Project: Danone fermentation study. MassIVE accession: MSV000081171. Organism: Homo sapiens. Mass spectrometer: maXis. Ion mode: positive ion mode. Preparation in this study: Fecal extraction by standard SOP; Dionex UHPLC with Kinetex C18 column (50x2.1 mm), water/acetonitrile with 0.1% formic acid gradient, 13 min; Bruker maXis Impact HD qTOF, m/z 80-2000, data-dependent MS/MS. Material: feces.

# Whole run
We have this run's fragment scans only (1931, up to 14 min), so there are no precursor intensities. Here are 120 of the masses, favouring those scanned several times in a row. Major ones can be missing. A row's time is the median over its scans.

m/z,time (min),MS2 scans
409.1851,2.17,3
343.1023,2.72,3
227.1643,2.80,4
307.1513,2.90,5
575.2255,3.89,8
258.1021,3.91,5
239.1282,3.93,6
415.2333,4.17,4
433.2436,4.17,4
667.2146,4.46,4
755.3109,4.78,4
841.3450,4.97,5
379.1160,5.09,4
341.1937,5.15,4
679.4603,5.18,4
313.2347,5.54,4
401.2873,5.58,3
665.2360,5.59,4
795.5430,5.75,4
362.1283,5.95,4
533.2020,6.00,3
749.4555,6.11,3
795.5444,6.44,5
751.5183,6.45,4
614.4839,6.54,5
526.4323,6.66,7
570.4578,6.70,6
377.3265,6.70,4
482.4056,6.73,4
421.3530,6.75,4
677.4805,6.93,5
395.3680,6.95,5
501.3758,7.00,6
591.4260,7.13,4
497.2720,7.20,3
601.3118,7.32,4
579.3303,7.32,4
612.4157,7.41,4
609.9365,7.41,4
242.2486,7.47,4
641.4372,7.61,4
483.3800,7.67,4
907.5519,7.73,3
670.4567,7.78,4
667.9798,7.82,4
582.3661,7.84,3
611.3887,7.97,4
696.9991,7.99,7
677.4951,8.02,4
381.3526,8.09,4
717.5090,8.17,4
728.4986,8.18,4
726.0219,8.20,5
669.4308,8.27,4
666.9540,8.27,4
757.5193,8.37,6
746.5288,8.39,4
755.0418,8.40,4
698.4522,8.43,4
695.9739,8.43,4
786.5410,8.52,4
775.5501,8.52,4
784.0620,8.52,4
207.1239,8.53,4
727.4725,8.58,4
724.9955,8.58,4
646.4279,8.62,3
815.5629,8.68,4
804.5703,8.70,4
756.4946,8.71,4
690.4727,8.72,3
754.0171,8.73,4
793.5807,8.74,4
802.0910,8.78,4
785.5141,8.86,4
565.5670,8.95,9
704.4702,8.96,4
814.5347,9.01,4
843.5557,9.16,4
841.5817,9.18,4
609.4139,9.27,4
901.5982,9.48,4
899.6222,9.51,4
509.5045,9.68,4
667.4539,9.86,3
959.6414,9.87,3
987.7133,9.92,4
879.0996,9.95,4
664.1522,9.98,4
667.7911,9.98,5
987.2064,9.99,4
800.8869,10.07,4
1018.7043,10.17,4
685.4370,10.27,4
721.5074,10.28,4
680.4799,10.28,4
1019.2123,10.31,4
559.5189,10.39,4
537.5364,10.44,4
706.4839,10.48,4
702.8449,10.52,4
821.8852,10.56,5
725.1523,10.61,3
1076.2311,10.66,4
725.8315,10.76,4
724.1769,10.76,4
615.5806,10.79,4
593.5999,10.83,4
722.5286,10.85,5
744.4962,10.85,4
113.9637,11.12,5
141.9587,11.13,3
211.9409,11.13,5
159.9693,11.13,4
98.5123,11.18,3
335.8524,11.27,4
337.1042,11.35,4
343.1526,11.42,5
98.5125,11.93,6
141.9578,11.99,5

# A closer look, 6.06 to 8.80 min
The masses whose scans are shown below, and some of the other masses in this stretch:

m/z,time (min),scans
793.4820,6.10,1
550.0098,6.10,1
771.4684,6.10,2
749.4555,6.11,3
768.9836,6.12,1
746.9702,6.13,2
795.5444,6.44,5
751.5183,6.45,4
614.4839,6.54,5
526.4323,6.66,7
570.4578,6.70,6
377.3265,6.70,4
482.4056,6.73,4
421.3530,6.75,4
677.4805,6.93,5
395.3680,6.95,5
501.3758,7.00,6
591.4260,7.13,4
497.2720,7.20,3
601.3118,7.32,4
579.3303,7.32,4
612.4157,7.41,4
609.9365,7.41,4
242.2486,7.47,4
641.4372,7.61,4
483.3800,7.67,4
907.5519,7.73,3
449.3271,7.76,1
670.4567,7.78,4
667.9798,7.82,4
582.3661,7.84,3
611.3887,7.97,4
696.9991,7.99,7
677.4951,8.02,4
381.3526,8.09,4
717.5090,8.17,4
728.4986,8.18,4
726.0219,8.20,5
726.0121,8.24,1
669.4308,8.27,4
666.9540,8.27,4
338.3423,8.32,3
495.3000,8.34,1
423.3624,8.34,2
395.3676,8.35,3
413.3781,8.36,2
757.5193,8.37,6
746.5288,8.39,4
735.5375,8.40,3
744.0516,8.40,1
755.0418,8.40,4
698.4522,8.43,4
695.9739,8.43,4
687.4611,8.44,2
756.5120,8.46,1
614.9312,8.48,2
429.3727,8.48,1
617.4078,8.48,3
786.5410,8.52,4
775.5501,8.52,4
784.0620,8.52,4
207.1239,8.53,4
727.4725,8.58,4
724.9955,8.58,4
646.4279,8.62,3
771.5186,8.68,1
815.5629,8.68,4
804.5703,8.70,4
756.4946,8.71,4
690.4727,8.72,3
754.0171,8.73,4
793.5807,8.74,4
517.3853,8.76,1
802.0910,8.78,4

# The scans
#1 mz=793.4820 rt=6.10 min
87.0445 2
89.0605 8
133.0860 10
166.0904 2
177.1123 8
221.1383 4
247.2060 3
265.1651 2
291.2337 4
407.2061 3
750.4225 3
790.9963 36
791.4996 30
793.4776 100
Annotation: Low-mass fragments fit 133.0860 C6H13O3+, 87.0445 C4H7O2+. Possible markers: 133.0860 (polyethylene glycol unit). No formula scored well. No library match.

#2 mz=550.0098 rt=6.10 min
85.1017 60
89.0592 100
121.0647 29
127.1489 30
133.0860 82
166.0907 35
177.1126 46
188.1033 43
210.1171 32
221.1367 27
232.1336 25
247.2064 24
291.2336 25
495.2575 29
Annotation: Low-mass fragments fit 133.0860 C6H13O3+, 121.0647 C8H9O+, 89.0592 C4H9O2+, 85.1017 C6H13+. Possible markers: 133.0860 (polyethylene glycol unit), 89.0592 (polyethylene glycol unit). No formula scored well. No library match.

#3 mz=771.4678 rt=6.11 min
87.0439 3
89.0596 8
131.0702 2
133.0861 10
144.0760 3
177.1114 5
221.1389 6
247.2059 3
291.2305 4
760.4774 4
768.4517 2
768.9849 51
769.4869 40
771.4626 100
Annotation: Low-mass fragments fit 144.0760 C5H10N3O2+, 133.0861 C6H13O3+, 89.0596 C4H9O2+. Possible markers: 133.0861 (polyethylene glycol unit), 89.0596 (polyethylene glycol unit). No formula scored well. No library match.

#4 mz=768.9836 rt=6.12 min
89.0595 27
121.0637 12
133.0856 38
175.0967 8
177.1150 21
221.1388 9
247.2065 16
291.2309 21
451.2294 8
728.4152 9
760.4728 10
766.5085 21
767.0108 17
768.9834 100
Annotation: Low-mass fragments fit 89.0595 C4H9O2+. Possible markers: 89.0595 (polyethylene glycol unit). No formula scored well. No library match.

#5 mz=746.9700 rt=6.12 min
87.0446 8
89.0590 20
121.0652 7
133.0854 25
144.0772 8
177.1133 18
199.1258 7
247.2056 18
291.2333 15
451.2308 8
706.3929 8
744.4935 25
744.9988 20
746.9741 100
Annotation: Low-mass fragments fit 121.0652 C8H9O+, 89.0590 C4H9O2+, 87.0446 C4H7O2+. Possible markers: 89.0590 (polyethylene glycol unit). No formula scored well. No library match.

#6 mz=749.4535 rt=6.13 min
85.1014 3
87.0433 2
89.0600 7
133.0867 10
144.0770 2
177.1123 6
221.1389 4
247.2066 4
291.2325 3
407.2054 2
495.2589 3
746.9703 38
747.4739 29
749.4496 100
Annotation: Low-mass fragments fit 89.0600 C4H9O2+, 87.0433 C4H7O2+, 85.1014 C6H13+. Possible markers: 89.0600 (polyethylene glycol unit). No formula scored well. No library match.

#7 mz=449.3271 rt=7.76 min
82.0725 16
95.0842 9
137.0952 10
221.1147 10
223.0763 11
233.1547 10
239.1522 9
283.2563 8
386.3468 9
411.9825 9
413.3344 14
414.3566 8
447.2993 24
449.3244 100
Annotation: No formula scored well. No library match.

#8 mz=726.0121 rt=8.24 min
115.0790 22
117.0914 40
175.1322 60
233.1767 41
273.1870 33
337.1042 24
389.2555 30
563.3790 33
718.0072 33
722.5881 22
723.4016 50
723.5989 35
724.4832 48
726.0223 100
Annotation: Low-mass fragments fit 117.0914 C6H13O2+. No formula scored well. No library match.

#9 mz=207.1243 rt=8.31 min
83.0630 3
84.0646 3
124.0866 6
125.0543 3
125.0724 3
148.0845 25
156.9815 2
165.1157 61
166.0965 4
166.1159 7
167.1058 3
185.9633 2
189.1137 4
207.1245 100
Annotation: Ion formula C10H15N4O+; adduct and structure open. This scan alone may not settle the call.

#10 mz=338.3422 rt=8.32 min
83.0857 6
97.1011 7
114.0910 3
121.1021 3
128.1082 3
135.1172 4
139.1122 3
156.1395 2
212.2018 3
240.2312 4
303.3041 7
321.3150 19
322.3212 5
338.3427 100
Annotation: A weak lead: FA 22:1 amide, C22H43NO, [M+H]+. Confidence 0.50.
Peak assignments: 83.0857 C6H11+; 97.1011 C7H13+; 114.0910 C6H12NO+; 135.1172 C10H15+; 139.1122 C9H15O+ (C13H29N lost); 212.2018 C13H26NO+ (C9H18 lost); 240.2312 C15H30NO+ (C7H14 lost); 303.3041 C22H39+ (H2O + NH3 lost); 321.3150 C22H41O+ (NH3 lost); 338.3427 C22H44NO+ precursor

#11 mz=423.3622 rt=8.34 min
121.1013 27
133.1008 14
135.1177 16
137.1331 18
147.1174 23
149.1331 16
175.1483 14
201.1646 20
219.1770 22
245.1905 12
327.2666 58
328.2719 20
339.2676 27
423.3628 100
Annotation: C30H47O+; most likely C30H46O as [M+H]+. No structure assigned. Confidence 0.79.
Peak assignments: 121.1013 C9H13+; 133.1008 C10H13+; 137.1331 C10H17+; 147.1174 C11H15+; 149.1331 C11H17+; 175.1483 C13H19+; 201.1646 C15H21+; 245.1905 C17H25O+ (C13H22 lost); 327.2666 C23H35O+ (C7H12 lost); 339.2676 C24H35O+ (C6H12 lost); 423.3628 C30H47O+ precursor

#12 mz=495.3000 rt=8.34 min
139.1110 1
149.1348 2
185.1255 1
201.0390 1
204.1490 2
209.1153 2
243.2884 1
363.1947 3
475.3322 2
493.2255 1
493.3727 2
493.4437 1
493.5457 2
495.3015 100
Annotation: Ion formula C29H45NaO3P+; adduct and structure open. Another ion of the same compound would help confirm this.

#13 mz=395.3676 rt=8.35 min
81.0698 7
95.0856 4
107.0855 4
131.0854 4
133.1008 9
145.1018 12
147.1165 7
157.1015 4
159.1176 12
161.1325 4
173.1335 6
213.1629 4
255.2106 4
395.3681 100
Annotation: Ion formula probably C29H47+. Confidence 0.88.
Peak assignments: 81.0698 C6H9+; 95.0856 C7H11+; 107.0855 C8H11+; 131.0854 C10H11+; 133.1008 C10H13+; 145.1018 C11H13+; 147.1165 C11H15+; 157.1015 C12H13+; 159.1176 C12H15+; 161.1325 C12H17+; 213.1629 C16H21+ (C13H26 lost); 255.2106 C19H27+ (C10H20 lost); 395.3681 C29H47+ precursor
Candidates, with the chance of each: Ikshusterol, CCC(CCC(C)C1CCC2C3C(O)C=C4CC(O)CCC4(C)C3CCC12C)C(C)C as [M+H-2H2O]+ 0.19; Stigmast-4-ene-3,6-diol, CCC(CCC(C)C1CCC2C3CC(O)C4=CC(O)CCC4(C)C3CCC12C)C(C)C as [M+H-2H2O]+ 0.04; CCC(CCC(C)C1CCC2C3C=CC4=CC=CCC4(C)C3CCC12C)C(C)C as [M+H]+ 0.04; not listed 0.73

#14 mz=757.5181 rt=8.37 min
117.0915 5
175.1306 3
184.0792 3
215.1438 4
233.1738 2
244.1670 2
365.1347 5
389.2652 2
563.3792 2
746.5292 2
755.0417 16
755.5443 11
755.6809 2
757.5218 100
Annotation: Low-mass fragments fit 117.0915 C6H13O2+. No formula scored well. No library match.

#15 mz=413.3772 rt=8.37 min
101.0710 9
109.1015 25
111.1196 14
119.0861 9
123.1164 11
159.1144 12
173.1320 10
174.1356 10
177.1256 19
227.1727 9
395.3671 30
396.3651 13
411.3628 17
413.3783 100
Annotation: Ion formula C29H49O+; adduct and structure open.

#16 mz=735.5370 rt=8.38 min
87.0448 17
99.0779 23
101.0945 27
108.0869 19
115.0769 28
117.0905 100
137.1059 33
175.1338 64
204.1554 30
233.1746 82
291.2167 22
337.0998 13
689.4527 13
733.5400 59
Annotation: Low-mass fragments fit 87.0448 C4H7O2+. No formula scored well. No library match.

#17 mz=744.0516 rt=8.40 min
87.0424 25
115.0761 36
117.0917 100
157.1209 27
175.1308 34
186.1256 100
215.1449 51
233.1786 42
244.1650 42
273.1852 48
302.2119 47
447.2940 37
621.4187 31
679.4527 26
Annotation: Low-mass fragments fit 117.0917 C6H13O2+, 115.0761 C6H11O2+. No formula scored well. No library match.

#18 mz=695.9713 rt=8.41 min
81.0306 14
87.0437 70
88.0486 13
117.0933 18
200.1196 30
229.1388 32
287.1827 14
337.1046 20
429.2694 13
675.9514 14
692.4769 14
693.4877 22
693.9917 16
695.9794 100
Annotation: Low-mass fragments fit 87.0437 C4H7O2+. No formula scored well. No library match.

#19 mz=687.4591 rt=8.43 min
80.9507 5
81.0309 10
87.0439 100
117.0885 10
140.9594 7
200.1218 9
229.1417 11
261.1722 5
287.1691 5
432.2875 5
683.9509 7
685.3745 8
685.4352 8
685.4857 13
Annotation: Ion formula probably C42H64NaO6+. Confidence 0.56.
Peak assignments: 81.0309 C3H6NaO+; 87.0439 C4H7O2+; 229.1417 C10H22NaO4+

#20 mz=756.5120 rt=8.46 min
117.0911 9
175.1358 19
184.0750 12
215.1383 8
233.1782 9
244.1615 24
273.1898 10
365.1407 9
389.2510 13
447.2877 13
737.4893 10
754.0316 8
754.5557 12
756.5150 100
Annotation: Ion formula probably C41H75NO9P+. This scan alone may not settle the call.

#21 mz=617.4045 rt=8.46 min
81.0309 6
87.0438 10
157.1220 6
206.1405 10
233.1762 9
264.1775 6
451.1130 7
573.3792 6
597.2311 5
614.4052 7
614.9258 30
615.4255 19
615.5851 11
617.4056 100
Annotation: Ion formula probably C36H57O8+. This scan alone may not settle the call.

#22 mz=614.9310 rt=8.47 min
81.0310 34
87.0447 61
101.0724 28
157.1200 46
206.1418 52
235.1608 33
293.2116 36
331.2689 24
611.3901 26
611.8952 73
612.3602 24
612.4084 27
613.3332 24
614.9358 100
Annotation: Low-mass fragments fit 87.0447 C4H7O2+. No formula scored well. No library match.

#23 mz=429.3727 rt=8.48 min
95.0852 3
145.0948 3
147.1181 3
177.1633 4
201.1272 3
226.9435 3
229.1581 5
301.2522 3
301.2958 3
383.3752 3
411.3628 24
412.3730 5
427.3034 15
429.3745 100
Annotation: Ion formula probably C29H49O2+. Confidence 0.89.
Peak assignments: 95.0852 C7H11+; 177.1633 C13H21+; 201.1272 C14H17O+; 229.1581 C16H21O+; 301.2522 C21H33O+ (C8H16O lost); 411.3628 C29H47O+ (H2O lost); 429.3745 C29H49O2+ precursor

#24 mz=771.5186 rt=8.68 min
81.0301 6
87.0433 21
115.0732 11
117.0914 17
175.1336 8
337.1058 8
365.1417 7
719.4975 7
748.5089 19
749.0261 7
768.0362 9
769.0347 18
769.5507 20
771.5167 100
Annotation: Low-mass fragments fit 117.0914 C6H13O2+, 87.0433 C4H7O2+. No formula scored well. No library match.

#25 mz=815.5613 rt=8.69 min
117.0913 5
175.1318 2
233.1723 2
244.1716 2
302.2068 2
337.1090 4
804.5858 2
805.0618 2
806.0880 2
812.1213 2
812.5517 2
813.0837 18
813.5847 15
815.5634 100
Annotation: Ion formula probably C42H82NNaO10P+. What was isolated is the M+1 isotope of that ion.

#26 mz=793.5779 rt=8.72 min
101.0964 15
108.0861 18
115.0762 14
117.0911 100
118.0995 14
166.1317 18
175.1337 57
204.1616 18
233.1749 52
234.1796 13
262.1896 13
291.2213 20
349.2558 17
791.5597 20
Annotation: Low-mass fragments fit 117.0911 C6H13O2+, 101.0964 C6H13O+. No formula scored well. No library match.

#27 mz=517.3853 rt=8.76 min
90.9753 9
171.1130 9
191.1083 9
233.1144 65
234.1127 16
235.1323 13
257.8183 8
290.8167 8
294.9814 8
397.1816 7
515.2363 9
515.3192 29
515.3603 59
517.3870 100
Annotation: Ion formula C30H54NaO5+; adduct and structure open. This scan alone may not settle the call.

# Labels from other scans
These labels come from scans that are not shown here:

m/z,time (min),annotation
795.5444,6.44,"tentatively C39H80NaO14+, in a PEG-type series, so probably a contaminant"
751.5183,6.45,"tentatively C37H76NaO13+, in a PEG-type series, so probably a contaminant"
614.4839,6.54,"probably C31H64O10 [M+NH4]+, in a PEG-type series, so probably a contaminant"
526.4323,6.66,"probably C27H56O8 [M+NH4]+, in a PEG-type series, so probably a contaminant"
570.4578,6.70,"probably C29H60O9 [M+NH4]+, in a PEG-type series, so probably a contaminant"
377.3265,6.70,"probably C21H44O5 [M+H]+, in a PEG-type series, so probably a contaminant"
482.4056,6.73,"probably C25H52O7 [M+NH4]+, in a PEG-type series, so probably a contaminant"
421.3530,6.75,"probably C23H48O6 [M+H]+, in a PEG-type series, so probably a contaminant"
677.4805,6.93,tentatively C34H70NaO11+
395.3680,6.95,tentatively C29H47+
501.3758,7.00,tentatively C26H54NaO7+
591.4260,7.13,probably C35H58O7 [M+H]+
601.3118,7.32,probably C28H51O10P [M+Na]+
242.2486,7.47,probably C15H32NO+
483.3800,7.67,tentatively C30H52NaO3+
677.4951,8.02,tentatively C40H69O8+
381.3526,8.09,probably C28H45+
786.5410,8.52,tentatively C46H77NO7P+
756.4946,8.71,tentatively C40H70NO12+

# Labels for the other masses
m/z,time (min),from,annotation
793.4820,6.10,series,"probably an ethoxylated polymer, one of a series with steps of C2H4O"
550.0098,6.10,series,"probably an ethoxylated polymer, one of a series with steps of C2H4O"
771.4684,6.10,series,"probably an ethoxylated polymer, one of a series with steps of C2H4O"
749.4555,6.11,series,"probably an ethoxylated polymer, one of a series with steps of C2H4O"
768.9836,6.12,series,"probably an ethoxylated polymer, one of a series with steps of C2H4O"
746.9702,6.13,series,"probably an ethoxylated polymer, one of a series with steps of C2H4O"
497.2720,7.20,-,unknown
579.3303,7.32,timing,probably [M+H]+ of the molecule that gives 601.3118 (C28H51O10P)
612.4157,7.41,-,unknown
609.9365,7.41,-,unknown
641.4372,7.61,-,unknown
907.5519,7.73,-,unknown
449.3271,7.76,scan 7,unknown
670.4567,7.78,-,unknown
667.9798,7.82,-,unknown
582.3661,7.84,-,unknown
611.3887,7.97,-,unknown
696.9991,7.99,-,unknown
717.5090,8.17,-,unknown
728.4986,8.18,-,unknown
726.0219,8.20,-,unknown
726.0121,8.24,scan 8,unknown
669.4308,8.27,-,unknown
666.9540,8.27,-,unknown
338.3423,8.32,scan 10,"tentatively FA 22:1 amide, C22H43NO [M+H]+, usually a lab contaminant"
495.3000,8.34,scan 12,probably C29H45NaO3P+
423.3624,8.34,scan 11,probably C30H46O [M+H]+
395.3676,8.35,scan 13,tentatively C29H47+
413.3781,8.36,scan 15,probably C29H49O+
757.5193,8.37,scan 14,unknown
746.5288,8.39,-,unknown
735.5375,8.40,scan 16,unknown
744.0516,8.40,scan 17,unknown
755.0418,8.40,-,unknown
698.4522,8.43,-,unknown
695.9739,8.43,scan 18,unknown
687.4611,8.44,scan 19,tentatively C42H64NaO6+
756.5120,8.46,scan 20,tentatively C41H75NO9P+
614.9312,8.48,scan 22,unknown
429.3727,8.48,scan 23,tentatively C29H49O2+
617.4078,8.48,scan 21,tentatively C36H57O8+
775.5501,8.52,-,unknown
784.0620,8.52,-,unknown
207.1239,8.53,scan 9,probably C10H15N4O+
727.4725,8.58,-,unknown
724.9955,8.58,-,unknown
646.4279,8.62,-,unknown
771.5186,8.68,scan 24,unknown
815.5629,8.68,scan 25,perhaps an isotope peak of C42H82NNaO10P+
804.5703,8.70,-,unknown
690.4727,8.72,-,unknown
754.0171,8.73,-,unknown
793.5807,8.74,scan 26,unknown
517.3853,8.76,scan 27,probably C30H54NaO5+
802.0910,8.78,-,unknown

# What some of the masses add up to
- At 7.32 min, 2 masses probably come from one molecule, C28H51O10P: 601.3118 [M+Na]+ and 579.3303 [M+H]+.